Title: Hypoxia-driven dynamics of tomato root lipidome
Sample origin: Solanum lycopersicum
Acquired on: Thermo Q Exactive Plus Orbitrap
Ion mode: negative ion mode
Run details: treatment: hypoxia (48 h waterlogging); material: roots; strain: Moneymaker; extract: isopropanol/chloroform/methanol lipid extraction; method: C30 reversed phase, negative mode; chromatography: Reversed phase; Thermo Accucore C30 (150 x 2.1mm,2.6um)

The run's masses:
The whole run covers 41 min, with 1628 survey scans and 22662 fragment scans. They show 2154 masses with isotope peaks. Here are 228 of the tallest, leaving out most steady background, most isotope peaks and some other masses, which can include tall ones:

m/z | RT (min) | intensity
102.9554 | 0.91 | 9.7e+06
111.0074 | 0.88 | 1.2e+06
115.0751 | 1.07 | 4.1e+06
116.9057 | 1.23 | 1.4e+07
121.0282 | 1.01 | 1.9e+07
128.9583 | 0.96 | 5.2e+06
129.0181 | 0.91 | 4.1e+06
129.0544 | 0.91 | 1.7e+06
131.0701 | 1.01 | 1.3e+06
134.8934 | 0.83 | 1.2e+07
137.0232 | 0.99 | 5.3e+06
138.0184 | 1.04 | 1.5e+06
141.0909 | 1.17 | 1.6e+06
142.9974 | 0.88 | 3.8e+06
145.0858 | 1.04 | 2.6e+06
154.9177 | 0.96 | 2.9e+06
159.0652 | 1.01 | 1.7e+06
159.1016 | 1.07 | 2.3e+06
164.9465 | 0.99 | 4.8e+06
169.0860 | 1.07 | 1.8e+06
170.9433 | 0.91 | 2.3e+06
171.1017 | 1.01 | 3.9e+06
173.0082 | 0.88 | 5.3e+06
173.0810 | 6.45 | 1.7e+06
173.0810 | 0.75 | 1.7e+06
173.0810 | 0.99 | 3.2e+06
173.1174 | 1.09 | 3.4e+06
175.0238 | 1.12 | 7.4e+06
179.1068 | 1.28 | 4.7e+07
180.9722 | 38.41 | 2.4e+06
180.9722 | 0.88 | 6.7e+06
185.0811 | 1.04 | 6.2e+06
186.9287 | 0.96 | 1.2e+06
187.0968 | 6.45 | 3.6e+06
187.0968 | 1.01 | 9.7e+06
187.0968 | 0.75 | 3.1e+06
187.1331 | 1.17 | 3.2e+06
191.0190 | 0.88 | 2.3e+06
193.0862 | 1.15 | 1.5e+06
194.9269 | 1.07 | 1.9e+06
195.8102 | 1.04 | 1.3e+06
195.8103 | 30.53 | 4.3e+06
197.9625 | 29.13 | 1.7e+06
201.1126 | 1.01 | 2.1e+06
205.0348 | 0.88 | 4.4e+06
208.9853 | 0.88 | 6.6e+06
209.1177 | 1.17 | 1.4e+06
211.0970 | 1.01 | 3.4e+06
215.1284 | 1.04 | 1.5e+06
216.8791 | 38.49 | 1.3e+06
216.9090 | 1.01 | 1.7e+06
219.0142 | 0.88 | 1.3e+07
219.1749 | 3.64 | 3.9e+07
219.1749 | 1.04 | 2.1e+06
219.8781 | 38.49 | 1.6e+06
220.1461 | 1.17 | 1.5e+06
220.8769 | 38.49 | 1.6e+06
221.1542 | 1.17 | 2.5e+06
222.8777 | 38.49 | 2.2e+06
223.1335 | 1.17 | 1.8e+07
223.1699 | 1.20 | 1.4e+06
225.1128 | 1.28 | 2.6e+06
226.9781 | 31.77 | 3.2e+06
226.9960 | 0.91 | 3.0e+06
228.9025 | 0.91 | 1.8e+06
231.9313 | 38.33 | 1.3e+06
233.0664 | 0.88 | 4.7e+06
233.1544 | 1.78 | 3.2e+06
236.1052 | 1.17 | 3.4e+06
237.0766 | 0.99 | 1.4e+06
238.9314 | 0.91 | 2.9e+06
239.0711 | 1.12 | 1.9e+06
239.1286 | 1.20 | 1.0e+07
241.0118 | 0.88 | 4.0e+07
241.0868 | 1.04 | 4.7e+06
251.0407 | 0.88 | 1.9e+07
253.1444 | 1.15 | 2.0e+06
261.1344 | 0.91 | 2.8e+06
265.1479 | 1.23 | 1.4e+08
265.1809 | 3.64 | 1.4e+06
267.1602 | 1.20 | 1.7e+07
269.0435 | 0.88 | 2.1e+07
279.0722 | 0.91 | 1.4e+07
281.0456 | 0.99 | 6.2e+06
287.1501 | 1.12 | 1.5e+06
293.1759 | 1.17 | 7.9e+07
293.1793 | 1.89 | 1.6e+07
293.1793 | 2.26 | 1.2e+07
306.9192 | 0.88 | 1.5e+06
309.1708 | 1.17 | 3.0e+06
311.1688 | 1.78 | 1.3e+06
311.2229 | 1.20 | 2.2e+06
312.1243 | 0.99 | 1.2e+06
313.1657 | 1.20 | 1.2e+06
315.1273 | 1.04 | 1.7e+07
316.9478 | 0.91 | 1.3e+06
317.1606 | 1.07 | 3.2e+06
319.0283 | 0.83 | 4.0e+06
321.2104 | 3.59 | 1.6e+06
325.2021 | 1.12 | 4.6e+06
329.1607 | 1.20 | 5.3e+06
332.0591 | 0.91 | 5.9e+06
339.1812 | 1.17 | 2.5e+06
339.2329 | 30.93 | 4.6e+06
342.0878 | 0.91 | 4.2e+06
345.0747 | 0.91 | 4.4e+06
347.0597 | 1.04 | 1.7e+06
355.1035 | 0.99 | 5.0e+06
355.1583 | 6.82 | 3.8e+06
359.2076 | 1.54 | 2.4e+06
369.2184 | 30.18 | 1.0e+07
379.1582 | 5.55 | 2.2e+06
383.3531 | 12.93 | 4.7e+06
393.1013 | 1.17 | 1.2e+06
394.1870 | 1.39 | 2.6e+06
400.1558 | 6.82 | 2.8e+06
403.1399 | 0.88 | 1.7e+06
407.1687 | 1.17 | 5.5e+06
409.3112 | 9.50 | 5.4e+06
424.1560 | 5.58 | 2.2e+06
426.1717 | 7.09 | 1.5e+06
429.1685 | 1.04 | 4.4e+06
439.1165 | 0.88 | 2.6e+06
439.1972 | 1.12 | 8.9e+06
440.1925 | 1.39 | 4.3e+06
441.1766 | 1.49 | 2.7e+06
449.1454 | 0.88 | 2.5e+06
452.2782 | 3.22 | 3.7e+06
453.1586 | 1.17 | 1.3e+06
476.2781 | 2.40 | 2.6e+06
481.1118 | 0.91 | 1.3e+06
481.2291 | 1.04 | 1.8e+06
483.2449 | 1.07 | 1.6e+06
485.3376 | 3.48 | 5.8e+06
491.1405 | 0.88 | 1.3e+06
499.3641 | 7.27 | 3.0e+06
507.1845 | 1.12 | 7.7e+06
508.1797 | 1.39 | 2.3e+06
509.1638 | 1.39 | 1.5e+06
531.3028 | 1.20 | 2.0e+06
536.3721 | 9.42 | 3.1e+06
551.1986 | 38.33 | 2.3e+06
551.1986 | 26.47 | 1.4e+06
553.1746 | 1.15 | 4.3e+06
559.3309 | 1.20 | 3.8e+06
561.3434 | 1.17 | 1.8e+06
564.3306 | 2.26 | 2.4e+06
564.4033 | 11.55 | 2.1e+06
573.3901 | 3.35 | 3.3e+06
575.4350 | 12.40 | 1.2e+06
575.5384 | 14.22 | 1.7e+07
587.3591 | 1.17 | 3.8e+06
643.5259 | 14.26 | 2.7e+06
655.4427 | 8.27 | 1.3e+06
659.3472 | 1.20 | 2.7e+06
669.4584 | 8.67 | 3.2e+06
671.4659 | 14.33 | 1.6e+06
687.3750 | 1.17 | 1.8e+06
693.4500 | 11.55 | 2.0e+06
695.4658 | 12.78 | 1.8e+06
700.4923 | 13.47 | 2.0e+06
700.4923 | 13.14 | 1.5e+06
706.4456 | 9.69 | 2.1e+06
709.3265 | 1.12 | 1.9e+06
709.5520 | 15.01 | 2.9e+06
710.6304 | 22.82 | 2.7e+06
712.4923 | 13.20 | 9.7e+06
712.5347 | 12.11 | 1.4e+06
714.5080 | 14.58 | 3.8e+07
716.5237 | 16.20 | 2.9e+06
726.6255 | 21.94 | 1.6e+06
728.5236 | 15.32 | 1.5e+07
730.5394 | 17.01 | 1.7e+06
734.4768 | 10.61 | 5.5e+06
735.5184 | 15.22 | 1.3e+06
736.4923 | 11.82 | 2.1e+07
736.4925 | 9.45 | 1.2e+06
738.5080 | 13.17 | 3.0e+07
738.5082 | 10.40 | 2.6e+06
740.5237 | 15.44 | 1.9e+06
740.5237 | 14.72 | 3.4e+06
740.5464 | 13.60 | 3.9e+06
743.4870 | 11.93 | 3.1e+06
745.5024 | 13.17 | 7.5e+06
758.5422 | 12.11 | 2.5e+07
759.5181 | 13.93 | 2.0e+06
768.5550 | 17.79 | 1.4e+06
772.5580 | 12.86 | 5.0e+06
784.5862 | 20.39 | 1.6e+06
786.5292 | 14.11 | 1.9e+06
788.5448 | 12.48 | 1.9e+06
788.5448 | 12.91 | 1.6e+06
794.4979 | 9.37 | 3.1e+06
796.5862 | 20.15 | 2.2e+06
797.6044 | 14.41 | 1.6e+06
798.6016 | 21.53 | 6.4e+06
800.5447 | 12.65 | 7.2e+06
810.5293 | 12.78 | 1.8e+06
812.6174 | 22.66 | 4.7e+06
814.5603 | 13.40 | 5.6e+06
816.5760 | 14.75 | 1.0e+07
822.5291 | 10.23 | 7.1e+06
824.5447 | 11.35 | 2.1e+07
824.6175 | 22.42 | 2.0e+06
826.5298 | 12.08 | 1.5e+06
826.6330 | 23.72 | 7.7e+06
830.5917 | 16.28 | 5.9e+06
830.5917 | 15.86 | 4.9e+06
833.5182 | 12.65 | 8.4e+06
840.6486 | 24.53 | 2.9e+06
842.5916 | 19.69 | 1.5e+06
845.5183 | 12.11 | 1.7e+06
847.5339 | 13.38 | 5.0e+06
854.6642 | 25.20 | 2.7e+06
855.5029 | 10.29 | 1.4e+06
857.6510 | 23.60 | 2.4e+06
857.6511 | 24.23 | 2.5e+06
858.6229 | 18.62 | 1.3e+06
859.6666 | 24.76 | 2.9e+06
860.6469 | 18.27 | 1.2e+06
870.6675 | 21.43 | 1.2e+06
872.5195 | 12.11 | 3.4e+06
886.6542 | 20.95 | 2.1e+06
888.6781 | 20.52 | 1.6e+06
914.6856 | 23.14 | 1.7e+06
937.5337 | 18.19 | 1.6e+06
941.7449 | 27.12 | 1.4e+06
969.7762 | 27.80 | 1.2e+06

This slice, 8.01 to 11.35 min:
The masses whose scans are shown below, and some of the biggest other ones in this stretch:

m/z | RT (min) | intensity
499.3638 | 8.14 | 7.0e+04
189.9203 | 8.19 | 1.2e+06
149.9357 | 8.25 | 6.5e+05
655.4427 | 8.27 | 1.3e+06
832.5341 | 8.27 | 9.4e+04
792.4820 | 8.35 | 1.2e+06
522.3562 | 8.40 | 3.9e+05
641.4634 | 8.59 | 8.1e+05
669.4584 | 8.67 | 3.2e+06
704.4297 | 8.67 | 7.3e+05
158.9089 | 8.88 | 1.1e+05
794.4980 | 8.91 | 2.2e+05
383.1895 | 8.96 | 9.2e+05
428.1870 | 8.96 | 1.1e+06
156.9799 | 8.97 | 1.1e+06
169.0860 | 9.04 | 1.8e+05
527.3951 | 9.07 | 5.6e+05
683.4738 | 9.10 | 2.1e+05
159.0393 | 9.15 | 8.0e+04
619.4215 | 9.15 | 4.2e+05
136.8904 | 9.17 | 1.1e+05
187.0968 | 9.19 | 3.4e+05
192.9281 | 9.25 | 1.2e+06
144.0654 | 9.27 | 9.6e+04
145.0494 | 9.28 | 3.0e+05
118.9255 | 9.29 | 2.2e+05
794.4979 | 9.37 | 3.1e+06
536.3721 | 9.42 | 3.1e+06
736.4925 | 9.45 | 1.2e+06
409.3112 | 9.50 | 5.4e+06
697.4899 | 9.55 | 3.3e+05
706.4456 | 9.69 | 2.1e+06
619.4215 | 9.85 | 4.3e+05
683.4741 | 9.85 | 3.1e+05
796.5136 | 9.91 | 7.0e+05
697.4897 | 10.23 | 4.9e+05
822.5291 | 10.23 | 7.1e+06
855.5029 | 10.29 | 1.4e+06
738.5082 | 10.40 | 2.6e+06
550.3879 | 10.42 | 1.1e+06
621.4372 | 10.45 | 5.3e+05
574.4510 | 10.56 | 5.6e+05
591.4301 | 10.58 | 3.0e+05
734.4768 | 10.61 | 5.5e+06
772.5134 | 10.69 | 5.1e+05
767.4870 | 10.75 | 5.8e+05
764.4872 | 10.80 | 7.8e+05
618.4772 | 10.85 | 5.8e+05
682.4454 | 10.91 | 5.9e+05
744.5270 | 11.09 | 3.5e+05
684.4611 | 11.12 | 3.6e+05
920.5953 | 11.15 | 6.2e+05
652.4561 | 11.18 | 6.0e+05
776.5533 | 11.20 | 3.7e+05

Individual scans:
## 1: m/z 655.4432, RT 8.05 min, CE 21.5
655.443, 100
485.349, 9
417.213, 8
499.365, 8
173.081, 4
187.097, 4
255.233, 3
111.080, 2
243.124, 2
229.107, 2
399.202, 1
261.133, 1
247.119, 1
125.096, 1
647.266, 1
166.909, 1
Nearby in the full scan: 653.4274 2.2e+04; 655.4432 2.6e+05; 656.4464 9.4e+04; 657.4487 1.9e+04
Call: Tentative composition C36H63O10-.
Assigned peaks:
- 655.443 C36H63O10- (precursor)
- 499.365 C28H51O7-
- 485.349 C27H49O7-
- 417.213 C20H33O9-
- 399.202 C20H31O8-
- 261.133 C12H21O6-
- 255.233 C16H31O2-
- 247.119 C11H19O6-
- 243.124 C12H19O5-
- 229.107 C11H17O5-
- 187.097 C9H15O4-
- 173.081 C8H13O4-

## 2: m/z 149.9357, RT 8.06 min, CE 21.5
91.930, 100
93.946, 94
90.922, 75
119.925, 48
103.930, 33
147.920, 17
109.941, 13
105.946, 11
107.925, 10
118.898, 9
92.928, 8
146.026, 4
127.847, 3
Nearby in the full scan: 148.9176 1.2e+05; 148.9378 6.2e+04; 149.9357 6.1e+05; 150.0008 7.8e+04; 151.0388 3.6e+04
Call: Likely inorganic or metal-containing ion.

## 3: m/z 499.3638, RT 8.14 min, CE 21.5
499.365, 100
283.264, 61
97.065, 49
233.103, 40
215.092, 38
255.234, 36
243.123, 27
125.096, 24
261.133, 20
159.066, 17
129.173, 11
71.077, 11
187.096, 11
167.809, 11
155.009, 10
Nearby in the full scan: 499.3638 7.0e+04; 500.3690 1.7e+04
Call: Ranked ion formulas (unconfirmed): C22H52N4O6P- 0.41. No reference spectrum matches.

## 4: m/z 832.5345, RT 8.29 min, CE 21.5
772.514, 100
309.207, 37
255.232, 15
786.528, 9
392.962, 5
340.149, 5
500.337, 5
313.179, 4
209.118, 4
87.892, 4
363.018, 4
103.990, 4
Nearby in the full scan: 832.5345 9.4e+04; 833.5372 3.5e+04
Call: Ion formula C43H79NO12P-; adduct and structure open. Class: Glycerophospholipids.
Assigned peaks:
- 786.528 C42H77NO10P- (CH2O2 lost)
- 772.514 C41H75NO10P- (C2H4O2 lost)
- 309.207 C18H29O4-
- 255.232 C16H31O2-
- 209.118 C12H17O3-

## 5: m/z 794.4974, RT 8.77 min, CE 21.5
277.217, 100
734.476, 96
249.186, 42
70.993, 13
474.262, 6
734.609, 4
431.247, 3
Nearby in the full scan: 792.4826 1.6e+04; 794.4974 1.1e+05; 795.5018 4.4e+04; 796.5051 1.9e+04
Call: Level 3: PC 16:3_18:3 | C42H72NO8P | [M+HCOO]-.
Assigned peaks:
- 734.476 C41H69NO8P- (C2H4O2 lost)
- 474.262 C23H41NO7P-
- 277.217 C18H29O2-
- 249.186 C16H25O2-

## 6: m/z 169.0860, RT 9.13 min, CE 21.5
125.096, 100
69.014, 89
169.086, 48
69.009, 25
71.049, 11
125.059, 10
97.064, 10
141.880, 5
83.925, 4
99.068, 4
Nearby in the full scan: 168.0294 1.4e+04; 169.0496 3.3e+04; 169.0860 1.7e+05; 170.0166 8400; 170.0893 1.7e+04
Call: Precursor loses CO2 to 125.096. No formula scored well. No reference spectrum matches.

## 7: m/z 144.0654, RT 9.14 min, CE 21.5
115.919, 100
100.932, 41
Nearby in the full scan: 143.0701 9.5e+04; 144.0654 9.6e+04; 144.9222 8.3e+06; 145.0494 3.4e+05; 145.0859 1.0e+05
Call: Likely inorganic or metal-containing ion.

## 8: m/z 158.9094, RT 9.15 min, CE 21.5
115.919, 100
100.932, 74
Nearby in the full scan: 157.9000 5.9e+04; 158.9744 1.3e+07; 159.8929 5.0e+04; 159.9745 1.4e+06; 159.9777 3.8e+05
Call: Likely inorganic or metal-containing ion. The spectrum may be mixed.

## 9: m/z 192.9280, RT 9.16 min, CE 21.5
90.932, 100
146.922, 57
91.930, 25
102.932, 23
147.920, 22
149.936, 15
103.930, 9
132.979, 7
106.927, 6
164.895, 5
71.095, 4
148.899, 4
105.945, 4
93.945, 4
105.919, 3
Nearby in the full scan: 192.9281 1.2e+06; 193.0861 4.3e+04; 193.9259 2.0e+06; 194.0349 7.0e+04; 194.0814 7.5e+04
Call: Likely inorganic or metal-containing ion.

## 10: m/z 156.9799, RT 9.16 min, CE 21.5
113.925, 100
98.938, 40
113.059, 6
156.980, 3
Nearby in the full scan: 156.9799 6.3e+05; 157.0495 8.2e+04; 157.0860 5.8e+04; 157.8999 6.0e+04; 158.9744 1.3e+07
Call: Likely inorganic or metal-containing ion.

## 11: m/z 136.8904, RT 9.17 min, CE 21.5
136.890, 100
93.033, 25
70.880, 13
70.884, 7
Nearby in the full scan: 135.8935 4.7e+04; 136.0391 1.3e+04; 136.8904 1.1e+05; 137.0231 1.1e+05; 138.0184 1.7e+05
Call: Likely inorganic or metal-containing ion. A better scan would help confirm this. The spectrum may be mixed.

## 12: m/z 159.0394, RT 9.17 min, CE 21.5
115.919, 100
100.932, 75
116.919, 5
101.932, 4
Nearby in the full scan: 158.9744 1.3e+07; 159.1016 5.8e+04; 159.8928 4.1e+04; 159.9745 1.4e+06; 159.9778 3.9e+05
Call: Likely inorganic or metal-containing ion. The spectrum may be mixed.

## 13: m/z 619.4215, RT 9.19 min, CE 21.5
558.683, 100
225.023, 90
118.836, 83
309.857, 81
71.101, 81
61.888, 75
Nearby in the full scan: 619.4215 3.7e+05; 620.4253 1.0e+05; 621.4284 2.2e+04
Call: Tentative composition C36H59O8-. A better scan would help confirm this. Much of the strong signal is not assigned to this ion.

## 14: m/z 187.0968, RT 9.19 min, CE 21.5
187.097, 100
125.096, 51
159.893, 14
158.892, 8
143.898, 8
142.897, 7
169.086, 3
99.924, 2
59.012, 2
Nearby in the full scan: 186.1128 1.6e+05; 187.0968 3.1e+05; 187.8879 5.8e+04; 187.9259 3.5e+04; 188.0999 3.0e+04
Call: Likely inorganic or metal-containing ion. A better scan would help confirm this.

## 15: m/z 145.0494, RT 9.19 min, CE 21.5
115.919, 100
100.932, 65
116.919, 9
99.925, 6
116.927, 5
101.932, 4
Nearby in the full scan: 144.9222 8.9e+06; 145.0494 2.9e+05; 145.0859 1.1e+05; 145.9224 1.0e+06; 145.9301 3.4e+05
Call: Likely inorganic or metal-containing ion. The spectrum may be mixed.

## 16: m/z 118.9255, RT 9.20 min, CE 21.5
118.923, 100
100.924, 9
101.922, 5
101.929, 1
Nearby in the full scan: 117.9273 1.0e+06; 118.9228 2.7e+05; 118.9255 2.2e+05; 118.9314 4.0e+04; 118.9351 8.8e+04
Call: Likely inorganic or metal-containing ion. The spectrum may be mixed.

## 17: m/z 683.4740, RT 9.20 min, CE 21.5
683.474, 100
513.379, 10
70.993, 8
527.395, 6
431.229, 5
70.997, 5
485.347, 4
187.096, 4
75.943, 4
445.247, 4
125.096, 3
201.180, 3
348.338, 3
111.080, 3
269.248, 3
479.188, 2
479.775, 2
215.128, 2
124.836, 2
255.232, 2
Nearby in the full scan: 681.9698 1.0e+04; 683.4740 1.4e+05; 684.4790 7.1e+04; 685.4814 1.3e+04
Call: Tentative composition C38H67O10-. A better scan would help confirm this.

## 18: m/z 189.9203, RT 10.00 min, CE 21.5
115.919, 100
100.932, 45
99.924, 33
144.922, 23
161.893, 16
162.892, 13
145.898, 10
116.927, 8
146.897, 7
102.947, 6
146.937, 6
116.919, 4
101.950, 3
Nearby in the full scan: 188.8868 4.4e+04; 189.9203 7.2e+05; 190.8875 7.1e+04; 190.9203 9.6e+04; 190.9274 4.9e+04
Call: Likely inorganic or metal-containing ion.

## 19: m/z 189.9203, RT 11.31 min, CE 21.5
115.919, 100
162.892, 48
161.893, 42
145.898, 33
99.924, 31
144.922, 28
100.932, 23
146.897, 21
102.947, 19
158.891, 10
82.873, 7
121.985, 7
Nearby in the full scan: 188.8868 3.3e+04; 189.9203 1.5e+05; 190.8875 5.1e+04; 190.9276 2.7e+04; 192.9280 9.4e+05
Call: Likely inorganic or metal-containing ion.

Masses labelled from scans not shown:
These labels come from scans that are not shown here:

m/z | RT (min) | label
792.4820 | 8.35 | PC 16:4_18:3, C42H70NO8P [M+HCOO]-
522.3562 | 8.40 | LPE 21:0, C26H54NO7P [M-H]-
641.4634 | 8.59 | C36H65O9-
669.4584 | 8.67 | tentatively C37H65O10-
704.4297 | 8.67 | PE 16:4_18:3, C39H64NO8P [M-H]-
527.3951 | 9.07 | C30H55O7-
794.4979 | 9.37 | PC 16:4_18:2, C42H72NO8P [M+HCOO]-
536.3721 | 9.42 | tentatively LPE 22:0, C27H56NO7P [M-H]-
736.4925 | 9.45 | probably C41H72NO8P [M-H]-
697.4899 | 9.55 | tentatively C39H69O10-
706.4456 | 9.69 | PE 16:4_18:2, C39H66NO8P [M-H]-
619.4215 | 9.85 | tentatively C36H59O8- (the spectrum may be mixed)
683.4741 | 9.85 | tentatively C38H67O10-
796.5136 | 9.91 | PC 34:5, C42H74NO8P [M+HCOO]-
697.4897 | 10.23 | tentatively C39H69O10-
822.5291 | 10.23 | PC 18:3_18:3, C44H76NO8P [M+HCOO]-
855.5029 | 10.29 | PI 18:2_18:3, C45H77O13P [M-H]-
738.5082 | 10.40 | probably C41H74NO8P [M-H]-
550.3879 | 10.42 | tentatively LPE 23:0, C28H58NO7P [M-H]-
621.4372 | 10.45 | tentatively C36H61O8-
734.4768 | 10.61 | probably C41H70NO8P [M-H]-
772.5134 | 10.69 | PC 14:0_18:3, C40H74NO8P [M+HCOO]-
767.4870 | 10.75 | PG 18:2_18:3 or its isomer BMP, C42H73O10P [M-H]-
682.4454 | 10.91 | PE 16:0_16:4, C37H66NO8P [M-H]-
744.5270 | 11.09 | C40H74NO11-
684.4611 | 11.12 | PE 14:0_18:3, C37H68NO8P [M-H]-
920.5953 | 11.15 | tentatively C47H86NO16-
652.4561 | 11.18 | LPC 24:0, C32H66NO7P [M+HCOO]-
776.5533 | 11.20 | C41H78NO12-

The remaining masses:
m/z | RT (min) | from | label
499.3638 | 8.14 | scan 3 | unassigned
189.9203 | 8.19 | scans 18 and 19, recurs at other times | probably an inorganic or metal-containing ion (perhaps background, or a peak's tail)
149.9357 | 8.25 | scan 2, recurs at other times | probably an inorganic or metal-containing ion (perhaps background, or a peak's tail)
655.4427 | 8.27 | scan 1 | tentatively C36H63O10-
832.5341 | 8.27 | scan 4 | C43H79NO12P-
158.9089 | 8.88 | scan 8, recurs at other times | probably an inorganic or metal-containing ion (perhaps background, or a peak's tail)
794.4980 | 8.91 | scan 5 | PC 16:3_18:3, C42H72NO8P [M+HCOO]-
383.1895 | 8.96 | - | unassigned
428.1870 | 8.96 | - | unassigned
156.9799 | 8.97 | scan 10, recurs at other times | probably an inorganic or metal-containing ion (perhaps background, or a peak's tail)
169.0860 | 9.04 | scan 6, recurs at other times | unassigned (perhaps background, or a peak's tail)
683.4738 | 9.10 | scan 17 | tentatively C38H67O10-
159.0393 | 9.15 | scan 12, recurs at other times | probably an inorganic or metal-containing ion (perhaps background, or a peak's tail)
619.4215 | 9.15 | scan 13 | tentatively C36H59O8- (the spectrum may be mixed)
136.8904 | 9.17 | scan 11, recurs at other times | probably an inorganic or metal-containing ion (perhaps background, or a peak's tail)
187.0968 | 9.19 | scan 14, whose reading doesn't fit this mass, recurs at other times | unassigned (perhaps background, or a peak's tail)
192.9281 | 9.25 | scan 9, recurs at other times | probably an inorganic or metal-containing ion (perhaps background, or a peak's tail)
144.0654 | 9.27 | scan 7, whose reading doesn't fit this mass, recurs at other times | unassigned (perhaps background, or a peak's tail)
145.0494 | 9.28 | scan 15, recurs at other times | probably an inorganic or metal-containing ion (perhaps background, or a peak's tail)
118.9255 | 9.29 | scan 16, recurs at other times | probably an inorganic or metal-containing ion (perhaps background, or a peak's tail)
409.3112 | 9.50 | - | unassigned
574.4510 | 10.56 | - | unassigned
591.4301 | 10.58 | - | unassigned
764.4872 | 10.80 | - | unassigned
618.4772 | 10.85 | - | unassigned